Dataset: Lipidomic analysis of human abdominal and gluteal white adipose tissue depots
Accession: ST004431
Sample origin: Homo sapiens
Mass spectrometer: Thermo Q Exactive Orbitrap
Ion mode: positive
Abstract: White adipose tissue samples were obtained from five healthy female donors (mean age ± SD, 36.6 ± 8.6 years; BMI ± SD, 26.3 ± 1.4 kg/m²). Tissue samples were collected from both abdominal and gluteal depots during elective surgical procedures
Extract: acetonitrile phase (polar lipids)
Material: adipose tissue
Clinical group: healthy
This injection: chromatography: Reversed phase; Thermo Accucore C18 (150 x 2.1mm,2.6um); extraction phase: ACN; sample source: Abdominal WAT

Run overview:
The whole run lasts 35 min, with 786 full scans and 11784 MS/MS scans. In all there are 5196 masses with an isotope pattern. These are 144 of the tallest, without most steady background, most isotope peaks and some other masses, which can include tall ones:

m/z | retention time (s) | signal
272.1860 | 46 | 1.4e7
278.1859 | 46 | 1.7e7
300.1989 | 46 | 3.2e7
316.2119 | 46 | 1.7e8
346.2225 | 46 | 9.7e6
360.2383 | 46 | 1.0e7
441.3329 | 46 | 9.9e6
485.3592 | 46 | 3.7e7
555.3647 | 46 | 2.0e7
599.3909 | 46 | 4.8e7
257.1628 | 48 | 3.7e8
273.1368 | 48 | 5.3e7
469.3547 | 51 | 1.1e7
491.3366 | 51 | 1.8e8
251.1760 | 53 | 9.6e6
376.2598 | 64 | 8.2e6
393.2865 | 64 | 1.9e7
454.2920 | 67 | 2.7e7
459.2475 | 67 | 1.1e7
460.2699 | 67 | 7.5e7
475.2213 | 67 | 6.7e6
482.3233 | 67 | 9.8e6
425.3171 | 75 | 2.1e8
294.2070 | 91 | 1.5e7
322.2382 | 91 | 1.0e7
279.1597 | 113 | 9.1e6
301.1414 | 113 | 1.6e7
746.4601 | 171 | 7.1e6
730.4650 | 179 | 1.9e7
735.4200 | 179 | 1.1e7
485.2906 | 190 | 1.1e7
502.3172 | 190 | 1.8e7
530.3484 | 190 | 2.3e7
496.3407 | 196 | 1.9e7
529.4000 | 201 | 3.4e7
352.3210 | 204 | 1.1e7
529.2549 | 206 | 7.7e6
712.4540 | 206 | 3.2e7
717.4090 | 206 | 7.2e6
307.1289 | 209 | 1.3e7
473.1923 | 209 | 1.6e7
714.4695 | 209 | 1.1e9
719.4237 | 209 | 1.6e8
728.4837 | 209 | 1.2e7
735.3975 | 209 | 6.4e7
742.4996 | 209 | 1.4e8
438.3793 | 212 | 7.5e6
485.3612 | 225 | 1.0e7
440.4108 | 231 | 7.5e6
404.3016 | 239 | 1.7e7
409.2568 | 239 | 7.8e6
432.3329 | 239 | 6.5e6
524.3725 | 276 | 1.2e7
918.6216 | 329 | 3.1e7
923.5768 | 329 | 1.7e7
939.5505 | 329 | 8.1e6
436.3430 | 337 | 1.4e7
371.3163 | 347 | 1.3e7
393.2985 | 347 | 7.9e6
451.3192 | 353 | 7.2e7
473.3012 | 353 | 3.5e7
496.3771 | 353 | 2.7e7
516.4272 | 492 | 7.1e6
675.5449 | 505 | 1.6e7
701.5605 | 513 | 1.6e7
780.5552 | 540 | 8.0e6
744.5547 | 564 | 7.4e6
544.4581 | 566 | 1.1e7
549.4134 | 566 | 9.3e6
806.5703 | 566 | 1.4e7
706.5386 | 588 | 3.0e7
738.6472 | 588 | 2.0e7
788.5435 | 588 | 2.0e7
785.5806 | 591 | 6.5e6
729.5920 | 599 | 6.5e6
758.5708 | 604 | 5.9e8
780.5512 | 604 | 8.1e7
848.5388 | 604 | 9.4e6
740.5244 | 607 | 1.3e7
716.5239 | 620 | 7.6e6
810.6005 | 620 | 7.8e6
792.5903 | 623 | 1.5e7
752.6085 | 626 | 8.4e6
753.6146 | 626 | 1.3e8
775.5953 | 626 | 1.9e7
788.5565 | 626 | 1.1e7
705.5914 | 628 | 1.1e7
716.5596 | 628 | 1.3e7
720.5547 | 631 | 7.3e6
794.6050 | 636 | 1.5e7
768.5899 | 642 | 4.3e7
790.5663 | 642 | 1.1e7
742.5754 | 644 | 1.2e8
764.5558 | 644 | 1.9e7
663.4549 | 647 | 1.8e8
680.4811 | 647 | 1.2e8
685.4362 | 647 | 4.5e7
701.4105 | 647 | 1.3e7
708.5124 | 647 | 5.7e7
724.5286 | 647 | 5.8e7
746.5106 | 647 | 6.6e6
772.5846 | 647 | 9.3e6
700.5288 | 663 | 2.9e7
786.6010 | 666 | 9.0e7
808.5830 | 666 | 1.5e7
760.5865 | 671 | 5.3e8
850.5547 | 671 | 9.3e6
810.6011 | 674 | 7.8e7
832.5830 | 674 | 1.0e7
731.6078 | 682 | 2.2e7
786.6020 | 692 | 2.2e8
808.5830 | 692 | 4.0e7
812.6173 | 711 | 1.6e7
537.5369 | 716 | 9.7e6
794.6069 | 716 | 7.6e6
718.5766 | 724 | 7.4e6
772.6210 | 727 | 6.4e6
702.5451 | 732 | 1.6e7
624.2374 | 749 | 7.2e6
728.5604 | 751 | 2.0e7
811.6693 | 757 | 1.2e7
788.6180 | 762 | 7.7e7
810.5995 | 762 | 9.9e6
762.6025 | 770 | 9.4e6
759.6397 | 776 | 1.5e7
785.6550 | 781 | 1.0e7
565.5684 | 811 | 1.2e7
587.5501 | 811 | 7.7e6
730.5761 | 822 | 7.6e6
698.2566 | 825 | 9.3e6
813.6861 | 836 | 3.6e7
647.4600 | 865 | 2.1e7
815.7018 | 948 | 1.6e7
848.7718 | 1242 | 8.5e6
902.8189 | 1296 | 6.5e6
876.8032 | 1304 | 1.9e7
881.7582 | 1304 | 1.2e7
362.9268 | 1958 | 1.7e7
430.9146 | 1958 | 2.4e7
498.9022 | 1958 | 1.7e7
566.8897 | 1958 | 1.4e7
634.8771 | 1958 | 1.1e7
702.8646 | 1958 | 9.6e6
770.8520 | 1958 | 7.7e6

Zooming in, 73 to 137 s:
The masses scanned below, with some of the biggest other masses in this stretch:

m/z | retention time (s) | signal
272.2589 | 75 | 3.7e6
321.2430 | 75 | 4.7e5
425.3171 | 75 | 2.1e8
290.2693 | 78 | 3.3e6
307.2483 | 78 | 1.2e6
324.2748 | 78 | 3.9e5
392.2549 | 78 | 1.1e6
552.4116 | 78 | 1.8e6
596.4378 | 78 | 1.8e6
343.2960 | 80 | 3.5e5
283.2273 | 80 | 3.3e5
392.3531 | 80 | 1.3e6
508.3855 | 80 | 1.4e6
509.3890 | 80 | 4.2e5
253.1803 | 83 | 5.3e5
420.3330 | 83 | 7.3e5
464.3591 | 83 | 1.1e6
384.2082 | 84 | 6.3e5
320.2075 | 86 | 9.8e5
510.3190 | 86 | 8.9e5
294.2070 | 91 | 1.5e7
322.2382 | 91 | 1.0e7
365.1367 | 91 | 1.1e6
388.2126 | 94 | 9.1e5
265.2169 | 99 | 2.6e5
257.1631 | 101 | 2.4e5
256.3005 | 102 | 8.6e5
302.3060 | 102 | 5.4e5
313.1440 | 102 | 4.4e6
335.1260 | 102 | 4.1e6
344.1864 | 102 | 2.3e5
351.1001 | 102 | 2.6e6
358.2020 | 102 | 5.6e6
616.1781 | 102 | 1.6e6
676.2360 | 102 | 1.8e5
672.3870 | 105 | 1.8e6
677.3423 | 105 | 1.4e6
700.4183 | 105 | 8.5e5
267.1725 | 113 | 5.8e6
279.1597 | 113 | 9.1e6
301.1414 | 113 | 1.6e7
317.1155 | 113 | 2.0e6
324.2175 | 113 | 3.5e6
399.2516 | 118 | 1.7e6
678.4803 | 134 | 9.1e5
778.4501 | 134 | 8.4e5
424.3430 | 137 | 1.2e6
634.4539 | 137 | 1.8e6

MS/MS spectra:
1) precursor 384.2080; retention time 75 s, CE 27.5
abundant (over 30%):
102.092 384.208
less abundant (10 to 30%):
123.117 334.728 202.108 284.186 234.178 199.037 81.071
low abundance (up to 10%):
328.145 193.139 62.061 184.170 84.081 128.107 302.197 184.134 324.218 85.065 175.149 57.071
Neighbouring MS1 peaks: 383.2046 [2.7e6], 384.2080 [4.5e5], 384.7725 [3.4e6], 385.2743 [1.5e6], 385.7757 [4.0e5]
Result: Ion formula C18H32NaO7+; adduct and structure open. The selected precursor is its M+1 isotope peak.

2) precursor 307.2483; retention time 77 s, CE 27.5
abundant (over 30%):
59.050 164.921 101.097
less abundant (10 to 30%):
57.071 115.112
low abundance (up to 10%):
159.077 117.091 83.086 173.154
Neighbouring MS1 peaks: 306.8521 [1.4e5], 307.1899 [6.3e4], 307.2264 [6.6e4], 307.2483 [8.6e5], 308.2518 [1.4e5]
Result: Likely formula C16H34O5 ([M+H]+, ion C16H35O5+). Estimated probability 0.99. Likely class: Organooxygen compounds.
Candidates for C16H34O5 [M+H]+, with the chance of each:
CCCCOCC(C)OCC(C)OCC(C)OCC(C)O: 0.16
3-[3-[3-(3-butoxypropoxy)propoxy]propoxy]propan-1-ol, CCCCOCCCOCCCOCCCOCCCO: 0.15
2-[2-[2-(2-butoxypropoxy)propoxy]propoxy]propan-1-ol, CCCCOC(C)COC(C)COC(C)COC(C)CO: 0.04
something else: 0.65
Annotated peaks:
173.154 = C10H21O2+
117.091 = C6H13O2+
115.112 = C7H15O+
101.097 = C6H13O+
83.086 = C6H11+
59.050 = C3H7O+
57.071 = C4H9+

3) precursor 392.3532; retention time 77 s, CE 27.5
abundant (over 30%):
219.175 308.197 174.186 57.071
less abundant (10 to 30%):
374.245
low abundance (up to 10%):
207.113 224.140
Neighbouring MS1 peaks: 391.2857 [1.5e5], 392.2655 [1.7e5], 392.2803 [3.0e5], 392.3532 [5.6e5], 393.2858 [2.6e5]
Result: Likely formula C25H46NO2 ([M]+, ion C25H46NO2+). Estimated probability 0.80. Likely class: Benzene and substituted derivatives. The spectrum may be mixed.
Candidates for C25H46NO2 [M]+, with the chance of each:
CCCCCCCOC[N+](C)(C)Cc1cc(C(C)(C)C)c(O)c(C(C)(C)C)c1: 0.46
something else: 0.54
Annotated peaks:
219.175 = C15H23O+
174.186 = C10H24NO+
57.071 = C4H9+

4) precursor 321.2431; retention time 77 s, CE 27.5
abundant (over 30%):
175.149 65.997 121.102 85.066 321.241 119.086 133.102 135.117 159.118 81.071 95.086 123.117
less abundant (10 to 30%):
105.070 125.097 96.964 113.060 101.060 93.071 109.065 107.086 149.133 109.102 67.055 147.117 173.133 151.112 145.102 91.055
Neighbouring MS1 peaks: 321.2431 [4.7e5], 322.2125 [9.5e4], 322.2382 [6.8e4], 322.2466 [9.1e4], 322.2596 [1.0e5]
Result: Small ions: 173.133 C13H17+, 159.118 C12H15+, 151.112 C10H15O+, 149.133 C11H17+, 147.117 C11H15+, 145.102 C11H13+, 135.117 C10H15+, 133.102 C10H13+, 125.097 C8H13O+, 123.117 C9H15+, 121.102 C9H13+, 119.086 C9H11+, 113.060 C6H9O2+, 109.102 C8H13+, 109.065 C7H9O+, 107.086 C8H11+, 105.070 C8H9+, 101.060 C5H9O2+, 95.086 C7H11+, 91.055 C7H7+, 85.066 C5H9O+, 81.071 C6H9+.

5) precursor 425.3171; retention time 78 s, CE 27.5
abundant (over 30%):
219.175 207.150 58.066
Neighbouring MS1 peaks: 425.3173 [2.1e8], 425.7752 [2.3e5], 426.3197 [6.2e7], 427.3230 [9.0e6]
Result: Ion formula C27H41N2O2+; adduct and structure open. Estimated probability 0.99.
Candidates for C27H40N2O2 [M+H]+, with the chance of each:
CCN(CC(=O)Nc1c(C)cccc1C)Cc1cc(C(C)(C)C)c(O)c(C(C)(C)C)c1 (in silico): 0.12
something else: 0.88
Annotated peaks:
219.175 = C15H23O+
207.150 = C12H19N2O+
58.066 = C3H8N+

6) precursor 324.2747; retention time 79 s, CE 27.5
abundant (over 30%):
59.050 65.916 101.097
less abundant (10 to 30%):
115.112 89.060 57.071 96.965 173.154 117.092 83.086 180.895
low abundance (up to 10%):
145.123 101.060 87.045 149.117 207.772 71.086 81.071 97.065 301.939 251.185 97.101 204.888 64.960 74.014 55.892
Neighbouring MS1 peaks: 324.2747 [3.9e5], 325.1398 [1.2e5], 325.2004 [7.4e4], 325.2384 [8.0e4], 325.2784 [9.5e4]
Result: Elutes with scan 2, and together they fit one molecule, C16H34O5, as [M+H]+ there and [M+NH4]+ here. So this ion is probably C16H38NO5+.
Annotated peaks:
251.185 = C12H27O5+
173.154 = C10H21O2+
149.117 = C7H17O3+
145.123 = C8H17O2+
117.092 = C6H13O2+
115.112 = C7H15O+
101.097 = C6H13O+
101.060 = C5H9O2+
97.101 = C7H13+
97.065 = C6H9O+
89.060 = C4H9O2+
87.045 = C4H7O2+
83.086 = C6H11+
81.071 = C6H9+
71.086 = C5H11+
59.050 = C3H7O+
57.071 = C4H9+

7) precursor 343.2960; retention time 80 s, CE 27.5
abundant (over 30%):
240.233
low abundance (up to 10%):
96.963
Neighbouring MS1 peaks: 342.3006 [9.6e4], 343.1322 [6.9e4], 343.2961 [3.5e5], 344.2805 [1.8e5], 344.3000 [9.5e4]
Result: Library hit: Lauramidopropyl betaine; C19H39N2O3; [M]+; CCCCCCCCCCCC(=O)NCCC[N+](C)(C)CC(=O)O. Branching and double-bond position are not determined by this spectrum. Belongs to Organic acids and derivatives > Carboxylic acids and derivatives.
Annotated peaks:
240.233 = C15H30NO+

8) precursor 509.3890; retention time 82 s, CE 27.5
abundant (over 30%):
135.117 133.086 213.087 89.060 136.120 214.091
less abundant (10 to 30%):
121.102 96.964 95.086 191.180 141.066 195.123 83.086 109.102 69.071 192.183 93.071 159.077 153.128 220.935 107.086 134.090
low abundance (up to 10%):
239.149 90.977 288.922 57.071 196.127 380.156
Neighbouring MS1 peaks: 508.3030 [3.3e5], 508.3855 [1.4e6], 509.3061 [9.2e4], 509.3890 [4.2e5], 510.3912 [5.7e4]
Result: Likely formula C26H50O8 ([M+NH4]+, ion C26H54NO8+). The selected precursor is its M+1 isotope peak. Estimated probability 0.72.

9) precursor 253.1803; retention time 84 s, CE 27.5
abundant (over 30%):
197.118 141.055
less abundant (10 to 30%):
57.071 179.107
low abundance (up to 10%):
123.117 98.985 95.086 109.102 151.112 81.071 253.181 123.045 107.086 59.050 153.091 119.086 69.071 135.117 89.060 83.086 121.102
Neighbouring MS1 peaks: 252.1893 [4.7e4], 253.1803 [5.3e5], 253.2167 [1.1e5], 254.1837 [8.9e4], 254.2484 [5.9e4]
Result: Likely formula C15H24O3 ([M+H]+, ion C15H25O3+). Estimated probability 0.91.
Candidates for C15H24O3 [M+H]+, with the chance of each:
5,7-ditert-butyl-8-oxabicyclo[3.2.1]octane-3,6-dione, CC(C)(C)C1C(=O)C2(C(C)(C)C)CC(=O)CC1O2: 0.07
CC(C)(C)CC(=O)C=CC=CC(=O)OC(C)(C)C (in silico): 0.04
something else: 0.89
Annotated peaks:
253.181 = precursor
197.118 = C11H17O3+
179.107 = C11H15O2+
151.112 = C10H15O+
141.055 = C7H9O3+
123.117 = C9H15+
123.045 = C7H7O2+
109.102 = C8H13+
95.086 = C7H11+
81.071 = C6H9+
57.071 = C4H9+

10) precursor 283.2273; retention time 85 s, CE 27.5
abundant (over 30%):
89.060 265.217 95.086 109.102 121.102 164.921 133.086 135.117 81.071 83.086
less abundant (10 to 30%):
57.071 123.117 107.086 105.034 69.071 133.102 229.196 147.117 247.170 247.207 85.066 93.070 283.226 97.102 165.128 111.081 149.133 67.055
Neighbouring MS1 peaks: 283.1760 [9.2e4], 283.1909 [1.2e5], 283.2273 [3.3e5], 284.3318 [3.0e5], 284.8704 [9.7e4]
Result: Likely formula C17H30O3 ([M+H]+, ion C17H31O3+). Estimated probability 0.91.
Annotated peaks:
283.226 = precursor
265.217 = C17H29O2+
247.207 = C17H27O+
229.196 = C17H25+
165.128 = C11H17O+
149.133 = C11H17+
147.117 = C11H15+
135.117 = C10H15+
133.102 = C10H13+
123.117 = C9H15+
121.102 = C9H13+
111.081 = C7H11O+
109.102 = C8H13+
107.086 = C8H11+
105.034 = C7H5O+
97.102 = C7H13+
95.086 = C7H11+
93.070 = C7H9+
85.066 = C5H9O+
83.086 = C6H11+
81.071 = C6H9+
69.071 = C5H9+
67.055 = C5H7+
57.071 = C4H9+

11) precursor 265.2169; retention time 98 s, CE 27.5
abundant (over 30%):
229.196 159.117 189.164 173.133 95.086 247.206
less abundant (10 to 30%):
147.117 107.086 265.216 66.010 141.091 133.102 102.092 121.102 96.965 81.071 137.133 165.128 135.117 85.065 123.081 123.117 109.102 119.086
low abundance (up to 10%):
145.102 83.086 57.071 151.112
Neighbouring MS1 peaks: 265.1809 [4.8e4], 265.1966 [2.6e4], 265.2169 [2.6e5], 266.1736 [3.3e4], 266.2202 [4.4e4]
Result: Ion formula C17H29O2+; adduct and structure open. Estimated probability 0.99.
Annotated peaks:
265.216 = precursor
247.206 = C17H27O+
229.196 = C17H25+
189.164 = C14H21+
165.128 = C11H17O+
151.112 = C10H15O+
147.117 = C11H15+
145.102 = C11H13+
141.091 = C8H13O2+
137.133 = C10H17+
135.117 = C10H15+
133.102 = C10H13+
123.117 = C9H15+
123.081 = C8H11O+
121.102 = C9H13+
119.086 = C9H11+
109.102 = C8H13+
107.086 = C8H11+
95.086 = C7H11+
85.065 = C5H9O+
83.086 = C6H11+
81.071 = C6H9+
66.010 = C4H2O+•
57.071 = C4H9+

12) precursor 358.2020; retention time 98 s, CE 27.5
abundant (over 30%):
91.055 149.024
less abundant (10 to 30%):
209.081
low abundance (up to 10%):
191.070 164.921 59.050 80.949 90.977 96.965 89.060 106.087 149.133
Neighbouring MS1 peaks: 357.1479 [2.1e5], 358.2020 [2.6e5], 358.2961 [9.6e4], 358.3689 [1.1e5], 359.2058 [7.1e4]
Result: Likely formula C21H24O4 ([M+NH4]+, ion C21H28NO4+). Estimated probability 0.95. Likely class: Benzene and substituted derivatives.
Candidates for C21H24O4 [M+NH4]+, with the chance of each:
1-O-butyl 2-O-(1-phenylpropyl) benzene-1,2-dicarboxylate, CCCCOC(=O)c1ccccc1C(=O)OC(CC)c1ccccc1: 0.11
1-O-butyl 2-O-(3-phenylpropyl) benzene-1,2-dicarboxylate, CCCCOC(=O)c1ccccc1C(=O)OCCCc1ccccc1: 0.06
1-O-butyl 3-O-(3-phenylpropyl) benzene-1,3-dicarboxylate, CCCCOC(=O)c1cccc(C(=O)OCCCc2ccccc2)c1: 0.03
something else: 0.80
Annotated peaks:
209.081 = C11H13O4+
191.070 = C11H11O3+
149.024 = C8H5O3+
91.055 = C7H7+
59.050 = C3H7O+

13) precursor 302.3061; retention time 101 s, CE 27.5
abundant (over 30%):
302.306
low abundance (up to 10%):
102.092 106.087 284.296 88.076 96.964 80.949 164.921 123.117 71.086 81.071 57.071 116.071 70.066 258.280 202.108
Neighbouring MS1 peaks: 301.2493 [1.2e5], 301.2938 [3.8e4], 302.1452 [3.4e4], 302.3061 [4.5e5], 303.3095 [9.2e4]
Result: Ion formula C18H40NO2+; adduct and structure open. Estimated probability 1.00. Likely class: Fatty Acyls.
Annotated peaks:
302.306 = precursor
284.296 = C18H38NO+
258.280 = C16H36NO+
123.117 = C9H15+
81.071 = C6H9+
71.086 = C5H11+
57.071 = C4H9+

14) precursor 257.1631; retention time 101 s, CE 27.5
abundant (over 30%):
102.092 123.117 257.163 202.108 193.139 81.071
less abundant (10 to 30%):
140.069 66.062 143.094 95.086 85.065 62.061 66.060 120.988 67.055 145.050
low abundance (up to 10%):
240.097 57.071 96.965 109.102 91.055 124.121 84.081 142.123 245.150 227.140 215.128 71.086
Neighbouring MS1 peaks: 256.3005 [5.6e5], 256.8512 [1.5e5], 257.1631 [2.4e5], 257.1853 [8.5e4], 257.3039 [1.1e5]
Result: Small ions: 142.123 C8H16NO+, 123.117 C9H15+, 109.102 C8H13+, 102.092 C5H12NO+, 95.086 C7H11+, 91.055 C7H7+, 85.065 C5H9O+, 84.081 C5H10N+, 81.071 C6H9+. The spectrum may be mixed.

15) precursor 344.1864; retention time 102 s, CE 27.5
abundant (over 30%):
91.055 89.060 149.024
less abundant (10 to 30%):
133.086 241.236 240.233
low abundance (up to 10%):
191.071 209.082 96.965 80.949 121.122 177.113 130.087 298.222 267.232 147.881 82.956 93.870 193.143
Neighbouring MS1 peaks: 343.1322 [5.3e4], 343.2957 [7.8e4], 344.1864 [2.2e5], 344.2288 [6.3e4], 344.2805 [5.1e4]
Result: Ion formula C20H26NO4+; adduct and structure open. Estimated probability 1.00.
Annotated peaks:
209.082 = C11H13O4+
191.071 = C11H11O3+
149.024 = C8H5O3+
91.055 = C7H7+

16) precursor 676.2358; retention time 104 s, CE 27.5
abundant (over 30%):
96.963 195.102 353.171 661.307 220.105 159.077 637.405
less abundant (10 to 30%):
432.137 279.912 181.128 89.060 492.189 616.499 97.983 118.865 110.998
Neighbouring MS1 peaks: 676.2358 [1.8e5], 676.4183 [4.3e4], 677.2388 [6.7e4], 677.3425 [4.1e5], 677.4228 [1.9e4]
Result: Small ions: 159.077 C6H11N2O3+, 89.060 C4H9O2+.

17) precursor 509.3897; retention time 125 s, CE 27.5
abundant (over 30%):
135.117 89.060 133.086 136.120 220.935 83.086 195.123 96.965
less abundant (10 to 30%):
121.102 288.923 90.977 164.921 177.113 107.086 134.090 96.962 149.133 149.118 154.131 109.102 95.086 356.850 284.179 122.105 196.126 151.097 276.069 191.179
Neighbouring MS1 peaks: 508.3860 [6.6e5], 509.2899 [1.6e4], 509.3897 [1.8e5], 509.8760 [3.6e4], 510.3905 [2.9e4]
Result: Likely formula C26H50O8 ([M+NH4]+, ion C26H54NO8+). The selected precursor is its M+1 isotope peak. Estimated probability 0.72.

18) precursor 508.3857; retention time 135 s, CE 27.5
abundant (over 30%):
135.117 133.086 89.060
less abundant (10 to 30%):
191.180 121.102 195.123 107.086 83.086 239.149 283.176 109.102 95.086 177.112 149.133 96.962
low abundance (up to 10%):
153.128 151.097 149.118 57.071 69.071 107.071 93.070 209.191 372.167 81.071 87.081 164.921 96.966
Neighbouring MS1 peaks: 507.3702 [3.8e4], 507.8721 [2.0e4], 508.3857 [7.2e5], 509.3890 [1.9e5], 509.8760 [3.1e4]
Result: Likely formula C26H50O8 ([M+NH4]+, ion C26H54NO8+). Estimated probability 0.78.
Annotated peaks:
283.176 = C12H27O7+
239.149 = C10H23O6+
209.191 = C14H25O+
195.123 = C8H19O5+
191.180 = C14H23+
177.112 = C8H17O4+
153.128 = C10H17O+
151.097 = C6H15O4+
149.133 = C11H17+
149.118 = C7H17O3+
135.117 = C10H15+
133.086 = C6H13O3+
121.102 = C9H13+
109.102 = C8H13+
107.086 = C8H11+
107.071 = C4H11O3+
95.086 = C7H11+
93.070 = C7H9+
89.060 = C4H9O2+
87.081 = C5H11O+
83.086 = C6H11+
81.071 = C6H9+
69.071 = C5H9+
57.071 = C4H9+

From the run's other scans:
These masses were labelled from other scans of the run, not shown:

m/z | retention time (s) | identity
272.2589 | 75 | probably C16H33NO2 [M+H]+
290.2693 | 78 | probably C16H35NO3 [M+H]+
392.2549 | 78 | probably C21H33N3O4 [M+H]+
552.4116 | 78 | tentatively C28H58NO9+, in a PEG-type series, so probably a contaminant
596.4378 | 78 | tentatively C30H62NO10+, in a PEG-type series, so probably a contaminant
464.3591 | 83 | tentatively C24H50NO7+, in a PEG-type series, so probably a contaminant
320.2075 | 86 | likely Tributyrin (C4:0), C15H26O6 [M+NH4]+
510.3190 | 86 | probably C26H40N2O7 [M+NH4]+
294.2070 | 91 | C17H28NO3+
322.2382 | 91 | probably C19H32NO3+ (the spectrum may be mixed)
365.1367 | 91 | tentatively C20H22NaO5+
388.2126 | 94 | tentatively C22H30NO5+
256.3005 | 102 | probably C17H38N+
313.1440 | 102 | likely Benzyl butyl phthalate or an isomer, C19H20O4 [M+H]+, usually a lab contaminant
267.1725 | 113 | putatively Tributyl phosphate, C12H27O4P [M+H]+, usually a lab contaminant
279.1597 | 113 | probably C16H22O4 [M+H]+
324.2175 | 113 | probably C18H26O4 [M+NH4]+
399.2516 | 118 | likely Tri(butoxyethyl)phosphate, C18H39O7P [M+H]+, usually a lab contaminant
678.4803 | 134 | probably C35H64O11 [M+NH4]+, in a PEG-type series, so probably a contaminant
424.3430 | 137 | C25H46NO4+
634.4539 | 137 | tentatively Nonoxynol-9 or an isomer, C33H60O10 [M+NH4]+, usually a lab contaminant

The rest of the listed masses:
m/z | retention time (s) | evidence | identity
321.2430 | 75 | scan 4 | unknown
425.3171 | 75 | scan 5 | C27H41N2O2+
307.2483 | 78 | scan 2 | probably C16H34O5 [M+H]+
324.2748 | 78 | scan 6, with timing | probably [M+NH4]+ of the molecule that gives 307.2483 (C16H34O5)
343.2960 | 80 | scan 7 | putatively Lauramidopropyl betaine or an isomer, C19H39N2O3 [M]+, usually a lab contaminant
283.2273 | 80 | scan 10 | probably C17H30O3 [M+H]+
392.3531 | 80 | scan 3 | probably C25H46NO2 [M]+ (the spectrum may be mixed)
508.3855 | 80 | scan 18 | probably C26H50O8 [M+NH4]+, in a PEG-type series, so probably a contaminant
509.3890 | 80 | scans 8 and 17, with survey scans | probably an isotope peak of 508.3855
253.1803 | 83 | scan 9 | probably C15H24O3 [M+H]+
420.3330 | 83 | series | probably a PEG-type polymer or detergent, in a series with steps of C2H4O
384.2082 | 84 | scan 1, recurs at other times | perhaps an isotope peak of C18H32NaO7+ (perhaps background, or a peak's tail)
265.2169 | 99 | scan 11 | C17H29O2+
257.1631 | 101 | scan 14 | unknown
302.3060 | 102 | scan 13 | C18H40NO2+
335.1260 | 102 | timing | probably [M+Na]+ of the molecule that gives 313.1440 (likely Benzyl butyl phthalate or an isomer), usually a lab contaminant
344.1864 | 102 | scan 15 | C20H26NO4+
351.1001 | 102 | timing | probably [M+K]+ of the molecule that gives 313.1440 (likely Benzyl butyl phthalate or an isomer), usually a lab contaminant
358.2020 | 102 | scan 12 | probably C21H24O4 [M+NH4]+
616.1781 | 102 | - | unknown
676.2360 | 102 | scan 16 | unknown
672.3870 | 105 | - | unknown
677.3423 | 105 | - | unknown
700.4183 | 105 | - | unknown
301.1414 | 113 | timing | probably [M+Na]+ of the molecule that gives 279.1597 (C16H22O4)
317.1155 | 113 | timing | probably [M+K]+ of the molecule that gives 279.1597 (C16H22O4)
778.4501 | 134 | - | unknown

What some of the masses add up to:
- At 78 s, 2 masses probably come from one molecule, C16H34O5: 307.2483 [M+H]+ and 324.2748 [M+NH4]+.
- At 102 s, 3 masses probably come from one molecule, likely Benzyl butyl phthalate or an isomer (C19H20O4), usually a lab contaminant: 313.1440 [M+H]+, 335.1260 [M+Na]+ and 351.1001 [M+K]+.
- At 113 s, 3 masses probably come from one molecule, C16H22O4: 279.1597 [M+H]+, 301.1414 [M+Na]+ and 317.1155 [M+K]+.